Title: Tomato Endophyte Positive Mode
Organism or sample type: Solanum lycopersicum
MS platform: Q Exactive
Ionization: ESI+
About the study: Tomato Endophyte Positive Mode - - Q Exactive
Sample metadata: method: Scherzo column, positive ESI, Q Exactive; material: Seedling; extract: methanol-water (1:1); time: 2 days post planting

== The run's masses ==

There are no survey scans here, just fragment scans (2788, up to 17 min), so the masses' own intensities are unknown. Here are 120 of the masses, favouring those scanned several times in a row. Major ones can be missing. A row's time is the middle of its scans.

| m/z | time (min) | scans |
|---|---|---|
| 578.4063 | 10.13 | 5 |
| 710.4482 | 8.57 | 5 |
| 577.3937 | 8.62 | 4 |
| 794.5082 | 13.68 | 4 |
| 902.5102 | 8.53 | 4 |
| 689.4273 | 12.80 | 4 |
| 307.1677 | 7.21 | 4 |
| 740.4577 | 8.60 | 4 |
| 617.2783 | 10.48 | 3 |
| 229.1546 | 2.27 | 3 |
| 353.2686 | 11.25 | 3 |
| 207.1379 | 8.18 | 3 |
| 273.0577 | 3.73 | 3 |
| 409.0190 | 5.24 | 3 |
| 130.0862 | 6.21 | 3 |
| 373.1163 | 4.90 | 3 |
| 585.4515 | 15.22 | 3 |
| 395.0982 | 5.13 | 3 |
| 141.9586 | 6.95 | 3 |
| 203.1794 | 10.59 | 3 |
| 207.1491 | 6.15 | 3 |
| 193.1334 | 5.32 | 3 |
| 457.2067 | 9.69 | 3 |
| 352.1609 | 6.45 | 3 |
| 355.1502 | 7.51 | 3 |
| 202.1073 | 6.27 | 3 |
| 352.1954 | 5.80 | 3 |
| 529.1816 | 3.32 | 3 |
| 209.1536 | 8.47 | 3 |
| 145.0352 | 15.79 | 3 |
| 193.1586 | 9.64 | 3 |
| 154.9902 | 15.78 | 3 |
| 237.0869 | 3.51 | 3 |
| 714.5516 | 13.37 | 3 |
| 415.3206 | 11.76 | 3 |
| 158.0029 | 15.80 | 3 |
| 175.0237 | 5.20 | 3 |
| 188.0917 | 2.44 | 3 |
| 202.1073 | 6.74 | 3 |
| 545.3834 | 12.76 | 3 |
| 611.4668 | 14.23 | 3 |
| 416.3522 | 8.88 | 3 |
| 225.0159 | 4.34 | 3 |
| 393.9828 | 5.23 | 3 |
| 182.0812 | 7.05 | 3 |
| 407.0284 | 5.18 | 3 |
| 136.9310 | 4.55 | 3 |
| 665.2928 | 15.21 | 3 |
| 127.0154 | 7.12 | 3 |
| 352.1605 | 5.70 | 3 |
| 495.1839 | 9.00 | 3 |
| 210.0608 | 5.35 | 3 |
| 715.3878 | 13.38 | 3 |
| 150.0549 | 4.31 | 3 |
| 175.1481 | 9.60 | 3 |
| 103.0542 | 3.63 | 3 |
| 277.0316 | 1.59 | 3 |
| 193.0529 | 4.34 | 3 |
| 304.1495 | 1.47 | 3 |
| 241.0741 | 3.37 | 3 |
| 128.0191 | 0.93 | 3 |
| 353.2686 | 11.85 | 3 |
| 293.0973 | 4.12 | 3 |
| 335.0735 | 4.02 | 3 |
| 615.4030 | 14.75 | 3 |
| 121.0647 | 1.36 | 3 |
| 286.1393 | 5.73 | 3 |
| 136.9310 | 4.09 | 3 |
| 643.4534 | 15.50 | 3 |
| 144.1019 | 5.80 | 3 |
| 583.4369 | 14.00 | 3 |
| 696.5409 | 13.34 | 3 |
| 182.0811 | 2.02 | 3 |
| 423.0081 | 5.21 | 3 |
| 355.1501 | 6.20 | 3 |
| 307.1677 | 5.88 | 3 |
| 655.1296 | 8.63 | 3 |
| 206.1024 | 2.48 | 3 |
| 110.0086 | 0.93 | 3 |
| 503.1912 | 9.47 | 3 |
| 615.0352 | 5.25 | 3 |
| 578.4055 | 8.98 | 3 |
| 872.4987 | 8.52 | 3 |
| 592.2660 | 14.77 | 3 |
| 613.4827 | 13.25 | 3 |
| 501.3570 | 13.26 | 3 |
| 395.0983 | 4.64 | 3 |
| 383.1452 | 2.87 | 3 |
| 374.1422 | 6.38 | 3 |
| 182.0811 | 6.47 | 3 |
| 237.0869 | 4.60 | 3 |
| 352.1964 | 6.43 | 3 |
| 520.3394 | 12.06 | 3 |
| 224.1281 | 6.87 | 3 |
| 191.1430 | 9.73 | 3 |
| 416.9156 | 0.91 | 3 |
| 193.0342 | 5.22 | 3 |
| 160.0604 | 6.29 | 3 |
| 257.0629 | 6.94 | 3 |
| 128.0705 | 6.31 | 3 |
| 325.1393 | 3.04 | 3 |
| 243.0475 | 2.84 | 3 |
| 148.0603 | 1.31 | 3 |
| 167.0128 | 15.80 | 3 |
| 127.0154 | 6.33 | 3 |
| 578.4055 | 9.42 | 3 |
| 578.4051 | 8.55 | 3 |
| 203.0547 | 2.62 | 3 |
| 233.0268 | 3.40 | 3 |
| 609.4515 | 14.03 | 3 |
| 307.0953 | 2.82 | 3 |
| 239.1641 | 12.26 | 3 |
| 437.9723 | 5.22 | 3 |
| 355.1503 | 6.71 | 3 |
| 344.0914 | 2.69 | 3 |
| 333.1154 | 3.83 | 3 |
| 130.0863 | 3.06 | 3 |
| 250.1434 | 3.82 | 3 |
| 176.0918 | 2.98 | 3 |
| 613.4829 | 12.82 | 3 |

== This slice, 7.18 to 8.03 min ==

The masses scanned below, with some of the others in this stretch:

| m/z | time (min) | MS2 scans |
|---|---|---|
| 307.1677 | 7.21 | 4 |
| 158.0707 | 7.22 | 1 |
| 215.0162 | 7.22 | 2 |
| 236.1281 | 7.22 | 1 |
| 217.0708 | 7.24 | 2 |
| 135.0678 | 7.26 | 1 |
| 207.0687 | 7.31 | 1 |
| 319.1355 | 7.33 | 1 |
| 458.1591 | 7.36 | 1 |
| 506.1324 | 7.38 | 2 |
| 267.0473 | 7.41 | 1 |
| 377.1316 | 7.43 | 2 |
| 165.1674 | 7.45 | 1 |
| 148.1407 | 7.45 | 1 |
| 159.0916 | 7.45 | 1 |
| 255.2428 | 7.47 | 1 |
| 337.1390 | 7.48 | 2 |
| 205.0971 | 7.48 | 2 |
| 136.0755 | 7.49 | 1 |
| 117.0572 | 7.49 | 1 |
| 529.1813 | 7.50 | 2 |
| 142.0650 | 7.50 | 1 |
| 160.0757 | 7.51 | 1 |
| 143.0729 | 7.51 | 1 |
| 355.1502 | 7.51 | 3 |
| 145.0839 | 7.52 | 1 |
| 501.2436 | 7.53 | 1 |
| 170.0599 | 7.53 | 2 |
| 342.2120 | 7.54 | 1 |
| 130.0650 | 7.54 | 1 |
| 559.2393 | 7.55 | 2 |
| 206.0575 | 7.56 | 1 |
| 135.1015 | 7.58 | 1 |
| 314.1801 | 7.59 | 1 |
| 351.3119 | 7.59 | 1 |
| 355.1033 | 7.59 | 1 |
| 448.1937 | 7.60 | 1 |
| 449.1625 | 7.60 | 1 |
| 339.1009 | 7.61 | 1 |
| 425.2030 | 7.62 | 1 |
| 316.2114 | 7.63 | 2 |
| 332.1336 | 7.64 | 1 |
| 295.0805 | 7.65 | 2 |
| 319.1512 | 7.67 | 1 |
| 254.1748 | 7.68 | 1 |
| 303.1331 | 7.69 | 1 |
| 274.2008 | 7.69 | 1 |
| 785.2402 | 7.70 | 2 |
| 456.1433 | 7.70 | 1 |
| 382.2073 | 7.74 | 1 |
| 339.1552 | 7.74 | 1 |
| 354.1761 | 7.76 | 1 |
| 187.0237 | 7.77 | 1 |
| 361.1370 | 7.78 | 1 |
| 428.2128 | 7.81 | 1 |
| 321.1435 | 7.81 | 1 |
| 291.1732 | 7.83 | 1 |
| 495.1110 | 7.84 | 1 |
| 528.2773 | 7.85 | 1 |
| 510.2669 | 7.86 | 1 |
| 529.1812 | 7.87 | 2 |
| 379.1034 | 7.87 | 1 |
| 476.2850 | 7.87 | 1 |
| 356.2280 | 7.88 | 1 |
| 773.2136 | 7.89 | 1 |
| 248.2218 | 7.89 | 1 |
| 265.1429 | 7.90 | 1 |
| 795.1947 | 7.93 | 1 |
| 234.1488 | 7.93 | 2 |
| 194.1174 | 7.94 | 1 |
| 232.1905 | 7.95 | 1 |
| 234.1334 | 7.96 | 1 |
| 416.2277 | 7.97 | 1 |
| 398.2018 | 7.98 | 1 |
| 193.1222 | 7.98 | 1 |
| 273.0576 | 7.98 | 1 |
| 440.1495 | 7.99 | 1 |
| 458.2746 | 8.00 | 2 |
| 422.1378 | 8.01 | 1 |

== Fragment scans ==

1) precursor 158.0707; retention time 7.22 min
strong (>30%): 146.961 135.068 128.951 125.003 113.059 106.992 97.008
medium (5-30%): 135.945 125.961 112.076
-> Not annotated.

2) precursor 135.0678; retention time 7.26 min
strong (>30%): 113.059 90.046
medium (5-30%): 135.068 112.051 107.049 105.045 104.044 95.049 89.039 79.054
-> Mass differences fit CH3NO to 90.046. By mass alone: 107.049 C7H7O+, 105.045 C6H5N2+, 95.049 C6H7O+, 89.039 C7H5+, 79.054 C6H7+.

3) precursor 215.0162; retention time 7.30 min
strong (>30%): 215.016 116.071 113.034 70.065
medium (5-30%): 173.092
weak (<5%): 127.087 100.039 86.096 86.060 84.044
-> Unknown.

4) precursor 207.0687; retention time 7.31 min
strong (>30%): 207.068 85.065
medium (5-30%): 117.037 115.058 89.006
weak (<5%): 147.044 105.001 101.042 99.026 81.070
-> Best ion formula, uncertain: C8H15O4S+.
Peak formulas, by exact mass: 207.068: precursor; 117.037: C5H9OS+ (C3H6O3 lost); 115.058: C6H11S+ (C2H4O4 lost); 101.042: C5H9S+; 99.026: C5H7S+; 89.006: C3H5OS+; 85.065: C5H9O+

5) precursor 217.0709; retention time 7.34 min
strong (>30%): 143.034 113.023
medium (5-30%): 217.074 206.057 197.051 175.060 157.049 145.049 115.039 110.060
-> Ion formula C9H13O6+; adduct and structure open.
Peak formulas, by exact mass: 175.060: C7H11O5+ (C2H2O lost); 157.049: C7H9O4+ (C2H4O2 lost); 145.049: C6H9O4+ (C3H4O2 lost); 143.034: C6H7O4+ (C3H6O2 lost); 115.039: C5H7O3+; 113.023: C5H5O3+

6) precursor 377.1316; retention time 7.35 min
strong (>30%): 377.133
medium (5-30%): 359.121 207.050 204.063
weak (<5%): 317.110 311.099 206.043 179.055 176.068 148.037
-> Best ion formula, uncertain: C16H22N2NaO7+. This ion alone may not settle the call.
Peak formulas, by exact mass: 377.133: precursor; 359.121: C16H20N2NaO6+ (H2O lost); 317.110: C14H18N2NaO5+ (C2H4O2 lost); 207.050: C7H11O7+; 206.043: C8H9NNaO4+; 204.063: C9H11NNaO3+; 179.055: C6H11O6+; 176.068: C8H11NNaO2+; 148.037: C6H7NNaO2+

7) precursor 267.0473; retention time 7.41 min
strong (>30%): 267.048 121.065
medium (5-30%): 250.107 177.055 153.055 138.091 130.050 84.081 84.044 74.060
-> By mass alone: 153.055 C8H9O3+, 130.050 C5H8NO3+, 84.044 C4H6NO+, 74.060 C3H8NO+. Possible markers: 84.044 (glutamate or glutamine fragment).

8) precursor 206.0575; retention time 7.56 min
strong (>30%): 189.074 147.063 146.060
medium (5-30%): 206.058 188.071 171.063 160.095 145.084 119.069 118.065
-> By mass alone: 118.065 C8H8N+.

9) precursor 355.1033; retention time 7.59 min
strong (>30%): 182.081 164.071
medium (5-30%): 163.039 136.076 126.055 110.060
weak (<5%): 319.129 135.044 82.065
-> Tentative formulas, best first: C17H15N4O5+, score 0.56. The first would be C17H14N4O5 as [M+H]+. Assuming C17H15N4O5+: fragment formulas: 164.071 C9H10NO2+, 163.039 C9H7O3+, 136.076 C8H10NO+, 126.055 C6H8NO2+, 110.060 C6H8NO+.

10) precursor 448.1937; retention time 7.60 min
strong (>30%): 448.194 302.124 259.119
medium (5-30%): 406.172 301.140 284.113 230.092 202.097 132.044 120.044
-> Tentatively NC1=NC2NCC(CNc3ccc(C(=O)NC(CCC(=O)O)C(=O)O)cc3)NC2C(=O)N1 (C19H25N7O6, [M+H]+). Class: Carboxylic acids and derivatives.
Candidates for C19H25N7O6 [M+H]+, with the chance of each: NC1=NC2NCC(CNc3ccc(C(=O)NC(CCC(=O)O)C(=O)O)cc3)NC2C(=O)N1 60%; other 40%
Peak formulas, by exact mass: 448.194: precursor; 406.172: C18H24N5O6+ (CH2N2 lost); 302.124: C14H16N5O3+; 230.092: C12H12N3O2+; 202.097: C11H12N3O+; 132.044: C8H6NO+; 120.044: C7H6NO+

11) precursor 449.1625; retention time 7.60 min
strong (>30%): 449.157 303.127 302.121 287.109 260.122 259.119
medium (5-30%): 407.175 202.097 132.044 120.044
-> Mass differences fit C6H10O5 to 287.109.

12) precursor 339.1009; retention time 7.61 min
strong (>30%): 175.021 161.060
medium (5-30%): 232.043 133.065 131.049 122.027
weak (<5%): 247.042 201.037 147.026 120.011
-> Tentative formulas, best first: C15H19N2O5S+, score 0.65. The first would be C15H18N2O5S as [M+H]+. Assuming C15H19N2O5S+: assigned ions: 247.042 C13H11O3S+, 232.043 C12H10NO2S+, 201.037 C12H9OS+, 175.021 C10H7OS+, 161.060 C10H9O2+, 147.026 C9H7S+, 133.065 C9H9O+, 131.049 C9H7O+, 122.027 C3H8NO2S+.

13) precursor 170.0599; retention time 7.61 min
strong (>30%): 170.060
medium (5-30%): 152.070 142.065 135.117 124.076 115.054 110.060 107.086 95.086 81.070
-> Ion C11H8NO+, likely [M+H]+ of C11H7NO; structure open.

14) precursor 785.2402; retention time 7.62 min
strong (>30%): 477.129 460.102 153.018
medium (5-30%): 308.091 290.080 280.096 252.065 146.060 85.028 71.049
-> By mass alone: 85.028 C4H5O2+, 71.049 C4H7O+.

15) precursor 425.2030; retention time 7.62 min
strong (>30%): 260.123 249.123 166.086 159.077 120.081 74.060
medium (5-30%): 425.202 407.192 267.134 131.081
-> Ion C19H29N4O7+, likely [M+H]+ of C19H28N4O7; structure open.
Candidates for C19H28N4O7 [M+H]+, with the chance of each: CC(O)C(N)C(=O)NCC(=O)NC(C(=O)NC(Cc1ccccc1)C(=O)O)C(C)O (in silico) 11%; CC(O)C(NC(=O)CN)C(=O)NC(C(=O)NC(Cc1ccccc1)C(=O)O)C(C)O (in silico) 4%; other 85%
Peak formulas, by exact mass: 425.202: precursor; 407.192: C19H27N4O6+ (H2O lost); 267.134: C13H19N2O4+; 260.123: C10H18N3O5+; 249.123: C13H17N2O3+; 166.086: C9H12NO2+; 159.077: C6H11N2O3+; 131.081: C5H11N2O2+; 120.081: C8H10N+; 74.060: C3H8NO+

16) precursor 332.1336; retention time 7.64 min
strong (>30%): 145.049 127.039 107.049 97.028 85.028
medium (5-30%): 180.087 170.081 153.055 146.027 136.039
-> Ion C14H22NO8+, likely [M+NH4]+ of C14H18O8; structure open. Class: Organooxygen compounds.
Candidates for C14H18O8 [M+NH4]+, with the chance of each: O=C(O)Cc1ccc(OC2OC(CO)C(O)C(O)C2O)cc1 24%; O=C(Cc1ccc(O)cc1)OC1OC(CO)C(O)C(O)C1O (in silico) 5%; 2-Hydroxyphenylacetic acid O-b-glucoside, O=C(O)Cc1ccccc1OC1OC(CO)C(O)C(O)C1O 4%; Mandelic acid O-Glucopyranoside, O=C(O)C(OC1OC(CO)C(O)C(O)C1O)c1ccccc1 4%; other 63%
Peak formulas, by exact mass: 180.087: C6H14NO5+; 170.081: C8H12NO3+; 153.055: C8H9O3+; 145.049: C6H9O4+; 127.039: C6H7O3+; 107.049: C7H7O+; 97.028: C5H5O2+; 85.028: C4H5O2+

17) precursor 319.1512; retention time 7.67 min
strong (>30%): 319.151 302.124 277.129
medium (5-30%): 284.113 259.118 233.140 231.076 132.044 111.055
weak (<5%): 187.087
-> Mass differences fit NH3 to 302.124. Tentative formulas, best first: C14H19N6O3+, score 0.71; C13H23N2O7+, score 0.29. The first would be C14H18N6O3 as [M+H]+. Assuming C14H19N6O3+: assigned product ions: 302.124 C14H16N5O3+, 284.113 C14H14N5O2+, 277.129 C13H17N4O3+, 259.118 C13H15N4O2+, 233.140 C12H17N4O+, 231.076 C12H11N2O3+, 187.087 C11H11N2O+, 132.044 C8H6NO+, 111.055 C5H7N2O+.

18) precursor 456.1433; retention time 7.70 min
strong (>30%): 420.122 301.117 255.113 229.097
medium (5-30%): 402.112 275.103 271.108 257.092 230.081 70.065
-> Mass differences fit 2 H2O to 420.122, 3 H2O to 402.112. Tentative formulas, best first: C19H26N3O8S+, score 0.88. The first would be C19H25N3O8S as [M+H]+. Assuming C19H26N3O8S+: assigned ions: 420.122 C19H22N3O6S+, 402.112 C19H20N3O5S+, 301.117 C16H17N2O4+, 275.103 C14H15N2O4+, 271.108 C15H15N2O3+, 257.092 C14H13N2O3+, 255.113 C15H15N2O2+, 229.097 C13H13N2O2+, 70.065 C4H8N+.

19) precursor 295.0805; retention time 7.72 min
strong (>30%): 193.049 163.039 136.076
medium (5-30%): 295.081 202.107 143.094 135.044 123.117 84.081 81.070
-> Mass differences fit C5H8O4 to 163.039. By mass alone: 136.076 C8H10NO+, 84.081 C5H10N+, 81.070 C6H9+. Possible markers: 136.076 (tyrosine immonium).

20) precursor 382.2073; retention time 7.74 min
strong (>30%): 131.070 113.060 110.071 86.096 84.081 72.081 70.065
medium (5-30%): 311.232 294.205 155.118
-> By mass alone: 131.070 C6H11O3+, 113.060 C6H9O2+, 110.071 C5H8N3+, 86.096 C5H12N+, 84.081 C5H10N+, 72.081 C4H10N+, 70.065 C4H8N+. Possible markers: 110.071 (histidine immonium), 86.096 (leucine or isoleucine immonium), 84.081 (lysine or pipecolate immonium).

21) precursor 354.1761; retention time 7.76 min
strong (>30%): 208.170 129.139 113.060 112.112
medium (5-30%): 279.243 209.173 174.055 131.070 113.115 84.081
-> By mass alone: 131.070 C6H11O3+, 129.139 C7H17N2+, 113.060 C6H9O2+, 112.112 C7H14N+, 84.081 C5H10N+. Possible markers: 84.081 (lysine or pipecolate immonium).

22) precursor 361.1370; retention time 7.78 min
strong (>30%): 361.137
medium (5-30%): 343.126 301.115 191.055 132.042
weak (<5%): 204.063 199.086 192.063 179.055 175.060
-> Ion C16H22N2NaO6+, likely [M+Na]+ of C16H22N2O6; structure open. This ion alone may not settle the call.
Peak formulas, by exact mass: 361.137: precursor; 343.126: C16H20N2NaO5+ (H2O lost); 301.115: C14H18N2NaO4+ (C2H4O2 lost); 204.063: C9H11NNaO3+; 199.086: C12H11N2O+; 192.063: C8H11NNaO3+; 191.055: C7H11O6+; 179.055: C6H11O6+; 175.060: C7H11O5+; 132.042: C6H7NNaO+

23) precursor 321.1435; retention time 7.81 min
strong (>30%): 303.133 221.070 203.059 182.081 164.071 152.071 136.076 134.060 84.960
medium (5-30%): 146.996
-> Ion C16H21N2O5+, likely [M+H]+ of C16H20N2O5; structure open.
Candidates for C16H20N2O5 [M+H]+, with the chance of each: Cc1ncc(CO)c(Cc2nc(C)c(O)c(CO)c2CO)c1O 10%; Cc1ncc(Cc2nc(C)c(O)c(CO)c2CO)c(CO)c1O 5%; other 85%
Peak formulas, by exact mass: 303.133: C16H19N2O4+ (H2O lost); 182.081: C9H12NO3+; 164.071: C9H10NO2+; 152.071: C8H10NO2+; 136.076: C8H10NO+; 134.060: C8H8NO+

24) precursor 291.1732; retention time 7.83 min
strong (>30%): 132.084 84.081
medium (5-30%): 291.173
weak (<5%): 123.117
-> Ion C13H27N2O3S+, likely [M+H]+ of C13H26N2O3S; structure open. Class: Carboxylic acids and derivatives. A better scan would help confirm this.
Peak formulas, by exact mass: 291.173: precursor; 132.084: C6H14NS+; 84.081: C5H10N+

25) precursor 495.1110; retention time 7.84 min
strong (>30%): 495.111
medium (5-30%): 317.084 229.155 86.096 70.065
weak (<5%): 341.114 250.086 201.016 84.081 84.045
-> By mass alone: 86.096 C5H12N+, 84.081 C5H10N+, 84.045 C4H6NO+, 70.065 C4H8N+. Possible markers: 86.096 (leucine or isoleucine immonium), 70.065 (proline immonium).

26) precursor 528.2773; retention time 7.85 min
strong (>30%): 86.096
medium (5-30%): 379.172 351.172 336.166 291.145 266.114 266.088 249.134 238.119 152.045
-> Best ion formula, uncertain: C26H42NO10+. A better scan would help confirm this.
Peak formulas, by exact mass: 336.166: C14H26NO8+; 291.145: C13H23O7+; 266.114: C14H18O5+•; 266.088: C9H16NO8+; 249.134: C11H21O6+; 86.096: C5H12N+

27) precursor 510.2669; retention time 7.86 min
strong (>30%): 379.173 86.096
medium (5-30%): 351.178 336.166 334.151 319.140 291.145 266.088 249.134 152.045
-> By mass alone: 152.045 C6H6N3O2+, 86.096 C5H12N+. Possible markers: 86.096 (leucine or isoleucine immonium).

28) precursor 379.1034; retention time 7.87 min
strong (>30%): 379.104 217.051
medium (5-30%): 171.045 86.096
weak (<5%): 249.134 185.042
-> Mass differences fit C6H10O5 to 217.051. By mass alone: 86.096 C5H12N+. Possible markers: 86.096 (leucine or isoleucine immonium).

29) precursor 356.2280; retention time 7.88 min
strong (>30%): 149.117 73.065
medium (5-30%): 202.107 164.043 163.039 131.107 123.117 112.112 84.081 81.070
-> Best ion formula, uncertain: C15H34NO8+. The call may need more than this one scan.
Peak formulas, by exact mass: 163.039: C9H7O3+; 149.117: C7H17O3+; 131.107: C7H15O2+; 123.117: C9H15+; 81.070: C6H9+; 73.065: C4H9O+

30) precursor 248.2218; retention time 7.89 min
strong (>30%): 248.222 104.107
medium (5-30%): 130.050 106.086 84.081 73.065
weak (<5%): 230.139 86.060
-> Ion formula C13H30NO3+; adduct and structure open. Class: Organonitrogen compounds. A better scan would help confirm this.
Peak formulas, by exact mass: 248.222: precursor; 106.086: C4H12NO2+; 104.107: C5H14NO+; 84.081: C5H10N+; 73.065: C4H9O+

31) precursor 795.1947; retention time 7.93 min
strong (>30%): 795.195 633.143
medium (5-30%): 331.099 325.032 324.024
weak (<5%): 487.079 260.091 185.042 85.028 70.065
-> Ion C33H40NaO21+, likely [M+Na]+ of C33H40O21; structure open. Class: Flavonoids.
Candidates for C33H40O21 [M+Na]+, with the chance of each: quercetin 3-rutinoside-7-galactoside, CC1OC(OCC2OC(Oc3c(-c4ccc(O)c(O)c4)oc4cc(OC5OC(CO)C(O)C(O)C5O)cc(O)c4c3=O)C(O)C(O)C2O)C(O)C(O)C1O 15%; CC1OC(Oc2cc(O)c3c(=O)c(OC4OC(CO)C(O)C(O)C4O)c(-c4ccc(O)c(O)c4)oc3c2)C(O)C(O)C1OC1OC(CO)C(O)C(O)C1O 6%; other 79%
Peak formulas, by exact mass: 795.195: precursor; 633.143: C27H30NaO16+; 487.079: C12H23O20+; 331.099: C12H20NaO9+; 325.032: C15H10NaO7+; 324.024: C15H9NaO7+•; 185.042: C6H10NaO5+; 85.028: C4H5O2+

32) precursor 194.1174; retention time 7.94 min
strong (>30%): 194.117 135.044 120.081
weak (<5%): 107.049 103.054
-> Tentatively Ethyl L-phenylalanate, CCOC(=O)C(N)Cc1ccccc1 (C11H15NO2, [M+H]+).
Candidates for C11H15NO2 [M+H]+, with the chance of each: Ethyl L-phenylalanate, CCOC(=O)C(N)Cc1ccccc1 62%; other 38%
Peak formulas, by exact mass: 194.117: precursor; 135.044: C8H7O2+ (C3H9N lost); 120.081: C8H10N+ (C3H6O2 lost); 107.049: C7H7O+ (C4H9NO lost)

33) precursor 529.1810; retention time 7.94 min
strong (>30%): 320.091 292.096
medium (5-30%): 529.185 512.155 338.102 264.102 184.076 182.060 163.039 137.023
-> Mass differences fit NH3 to 512.155. Tentative formulas, best first: C26H29N2O10+, score 0.63. Assuming C26H29N2O10+: assigned product ions: 512.155 C26H26NO10+, 338.102 C19H16NO5+, 320.091 C19H14NO4+, 292.096 C18H14NO3+, 264.102 C17H14NO2+, 184.076 C12H10NO+, 182.060 C12H8NO+, 163.039 C9H7O3+, 137.023 C7H5O3+.

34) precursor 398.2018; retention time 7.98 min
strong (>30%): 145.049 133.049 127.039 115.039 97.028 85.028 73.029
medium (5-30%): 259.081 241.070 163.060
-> [M+NH4]+ of C16H28O10; a weak lead is C=C(C)CCOC1OC(COC2OCC(O)C(O)C2O)C(O)C(O)C1O or something close to it. Class: Fatty Acyls.
Candidates for C16H28O10 [M+NH4]+, with the chance of each: C=C(C)CCOC1OC(COC2OCC(O)C(O)C2O)C(O)C(O)C1O 8%; C=C(C)CCOC1OC(COC2OC(CO)C(O)C2O)C(O)C(O)C1O 5%; CCC=CCOC1OC(COC2OCC(O)C(O)C2O)C(O)C(O)C1O 5%; other 82%
Peak formulas, by exact mass: 163.060: C6H11O5+; 145.049: C6H9O4+; 133.049: C5H9O4+; 127.039: C6H7O3+; 115.039: C5H7O3+; 97.028: C5H5O2+; 85.028: C4H5O2+; 73.029: C3H5O2+

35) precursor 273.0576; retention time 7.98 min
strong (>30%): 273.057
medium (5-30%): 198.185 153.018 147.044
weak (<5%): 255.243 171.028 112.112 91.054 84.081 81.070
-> Likely metal adduct ion.

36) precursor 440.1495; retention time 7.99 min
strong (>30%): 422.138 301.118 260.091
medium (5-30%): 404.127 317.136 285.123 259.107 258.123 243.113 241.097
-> Ion C19H26N3O7S+, likely [M+H]+ of C19H25N3O7S; structure open.
Peak formulas, by exact mass: 422.138: C19H24N3O6S+ (H2O lost); 404.127: C19H22N3O5S+ (2 H2O lost); 317.136: C16H19N3O4+•; 301.118: C16H17N2O4+; 285.123: C16H17N2O3+; 259.107: C14H15N2O3+; 258.123: C14H16N3O2+; 243.113: C14H15N2O2+; 241.097: C14H13N2O2+

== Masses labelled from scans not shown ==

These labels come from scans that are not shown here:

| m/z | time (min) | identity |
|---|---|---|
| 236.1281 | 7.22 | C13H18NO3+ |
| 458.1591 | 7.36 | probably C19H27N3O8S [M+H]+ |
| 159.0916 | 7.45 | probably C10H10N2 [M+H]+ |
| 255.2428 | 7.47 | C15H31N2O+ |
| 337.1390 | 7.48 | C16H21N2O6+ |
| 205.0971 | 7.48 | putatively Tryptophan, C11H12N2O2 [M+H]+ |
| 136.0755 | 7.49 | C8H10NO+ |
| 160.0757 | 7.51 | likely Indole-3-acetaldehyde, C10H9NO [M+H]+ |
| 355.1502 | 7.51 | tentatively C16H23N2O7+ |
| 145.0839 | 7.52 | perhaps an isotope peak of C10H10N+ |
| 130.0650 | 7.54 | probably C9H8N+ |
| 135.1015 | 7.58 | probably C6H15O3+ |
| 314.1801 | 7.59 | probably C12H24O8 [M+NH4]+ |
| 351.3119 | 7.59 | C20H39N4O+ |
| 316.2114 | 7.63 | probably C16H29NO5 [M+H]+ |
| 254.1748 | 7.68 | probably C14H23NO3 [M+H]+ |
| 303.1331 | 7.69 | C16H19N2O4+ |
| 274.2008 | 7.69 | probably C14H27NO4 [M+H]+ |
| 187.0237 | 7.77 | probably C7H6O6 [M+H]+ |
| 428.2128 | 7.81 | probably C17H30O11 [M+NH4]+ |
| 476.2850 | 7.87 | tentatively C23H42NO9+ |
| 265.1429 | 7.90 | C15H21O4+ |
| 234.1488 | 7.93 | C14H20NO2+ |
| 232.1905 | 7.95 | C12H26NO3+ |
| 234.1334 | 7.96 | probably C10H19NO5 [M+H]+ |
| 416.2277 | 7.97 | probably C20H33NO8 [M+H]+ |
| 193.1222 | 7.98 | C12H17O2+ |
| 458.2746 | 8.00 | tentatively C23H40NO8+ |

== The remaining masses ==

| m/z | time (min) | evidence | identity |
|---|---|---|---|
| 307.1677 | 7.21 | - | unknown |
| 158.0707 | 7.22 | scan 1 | unknown |
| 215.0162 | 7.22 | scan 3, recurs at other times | unknown (perhaps background, or a peak's tail) |
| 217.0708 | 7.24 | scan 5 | C9H13O6+ |
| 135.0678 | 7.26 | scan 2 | unknown |
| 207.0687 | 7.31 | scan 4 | tentatively C8H15O4S+ |
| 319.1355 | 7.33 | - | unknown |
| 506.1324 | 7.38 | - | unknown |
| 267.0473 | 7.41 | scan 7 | unknown |
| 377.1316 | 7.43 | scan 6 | tentatively C16H22N2NaO7+ |
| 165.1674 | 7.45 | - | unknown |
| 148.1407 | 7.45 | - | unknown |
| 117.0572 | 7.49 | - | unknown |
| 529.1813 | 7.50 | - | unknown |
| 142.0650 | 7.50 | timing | probably [M+H-H2O]+ of the molecule that gives 160.0757 (likely Indole-3-acetaldehyde) |
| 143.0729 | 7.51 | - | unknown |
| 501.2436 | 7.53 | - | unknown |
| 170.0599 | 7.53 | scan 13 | probably C11H7NO [M+H]+ |
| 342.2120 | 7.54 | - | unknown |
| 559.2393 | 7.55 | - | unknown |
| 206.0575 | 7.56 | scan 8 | unknown |
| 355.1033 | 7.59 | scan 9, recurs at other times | unknown (perhaps background, or a peak's tail) |
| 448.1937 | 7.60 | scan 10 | tentatively NC1=NC2NCC(CNc3ccc(C(=O)NC(CCC(=O)O)C(=O)O)cc3)NC2C(=O)N1, C19H25N7O6 [M+H]+ |
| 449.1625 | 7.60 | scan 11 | unknown |
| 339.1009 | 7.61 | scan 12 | unknown |
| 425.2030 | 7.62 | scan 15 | probably C19H28N4O7 [M+H]+ |
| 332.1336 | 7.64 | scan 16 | probably C14H18O8 [M+NH4]+ |
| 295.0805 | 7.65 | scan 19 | unknown |
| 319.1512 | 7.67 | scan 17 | unknown |
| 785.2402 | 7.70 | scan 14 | unknown |
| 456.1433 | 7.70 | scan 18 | unknown |
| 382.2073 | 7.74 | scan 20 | unknown |
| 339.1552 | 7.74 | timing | probably [M+H]+ of the molecule that gives 361.1370 (C16H22N2O6) |
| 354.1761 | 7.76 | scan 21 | unknown |
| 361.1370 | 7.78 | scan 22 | probably C16H22N2O6 [M+Na]+ |
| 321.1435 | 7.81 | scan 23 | probably C16H20N2O5 [M+H]+ |
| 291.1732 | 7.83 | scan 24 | probably C13H26N2O3S [M+H]+ |
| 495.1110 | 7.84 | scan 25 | unknown |
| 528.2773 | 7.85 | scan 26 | tentatively C26H42NO10+ |
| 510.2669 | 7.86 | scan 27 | unknown |
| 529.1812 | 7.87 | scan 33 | unknown |
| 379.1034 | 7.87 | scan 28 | unknown |
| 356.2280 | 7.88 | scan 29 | tentatively C15H34NO8+ |
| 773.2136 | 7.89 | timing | probably [M+H]+ of the molecule that gives 795.1947 (C33H40O21) |
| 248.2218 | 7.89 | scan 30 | probably C13H30NO3+ |
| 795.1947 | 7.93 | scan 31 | probably C33H40O21 [M+Na]+ |
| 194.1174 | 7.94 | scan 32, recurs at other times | tentatively Ethyl L-phenylalanate, C11H15NO2 [M+H]+ (perhaps background, or a peak's tail) |
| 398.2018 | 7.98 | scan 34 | tentatively C=C(C)CCOC1OC(COC2OCC(O)C(O)C2O)C(O)C(O)C1O or an isomer, C16H28O10 [M+NH4]+ |
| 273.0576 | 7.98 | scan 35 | probably a metal adduct ion |
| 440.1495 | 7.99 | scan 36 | probably C19H25N3O7S [M+H]+ |
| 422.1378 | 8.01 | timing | probably [M+H-H2O]+ of the molecule that gives 440.1495 (C19H25N3O7S) |

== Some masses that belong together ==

- At 7.51 min, 2 masses probably come from one molecule, likely Indole-3-acetaldehyde (C10H9NO): 160.0757 [M+H]+ and 142.0650 [M+H-H2O]+.
- At 7.78 min, 2 masses probably come from one molecule, C16H22N2O6: 361.1370 [M+Na]+ and 339.1552 [M+H]+.
- At 7.93 min, 2 masses probably come from one molecule, C33H40O21: 795.1947 [M+Na]+ and 773.2136 [M+H]+.
- At 7.99 min, 2 masses probably come from one molecule, C19H25N3O7S: 440.1495 [M+H]+ and 422.1378 [M+H-H2O]+.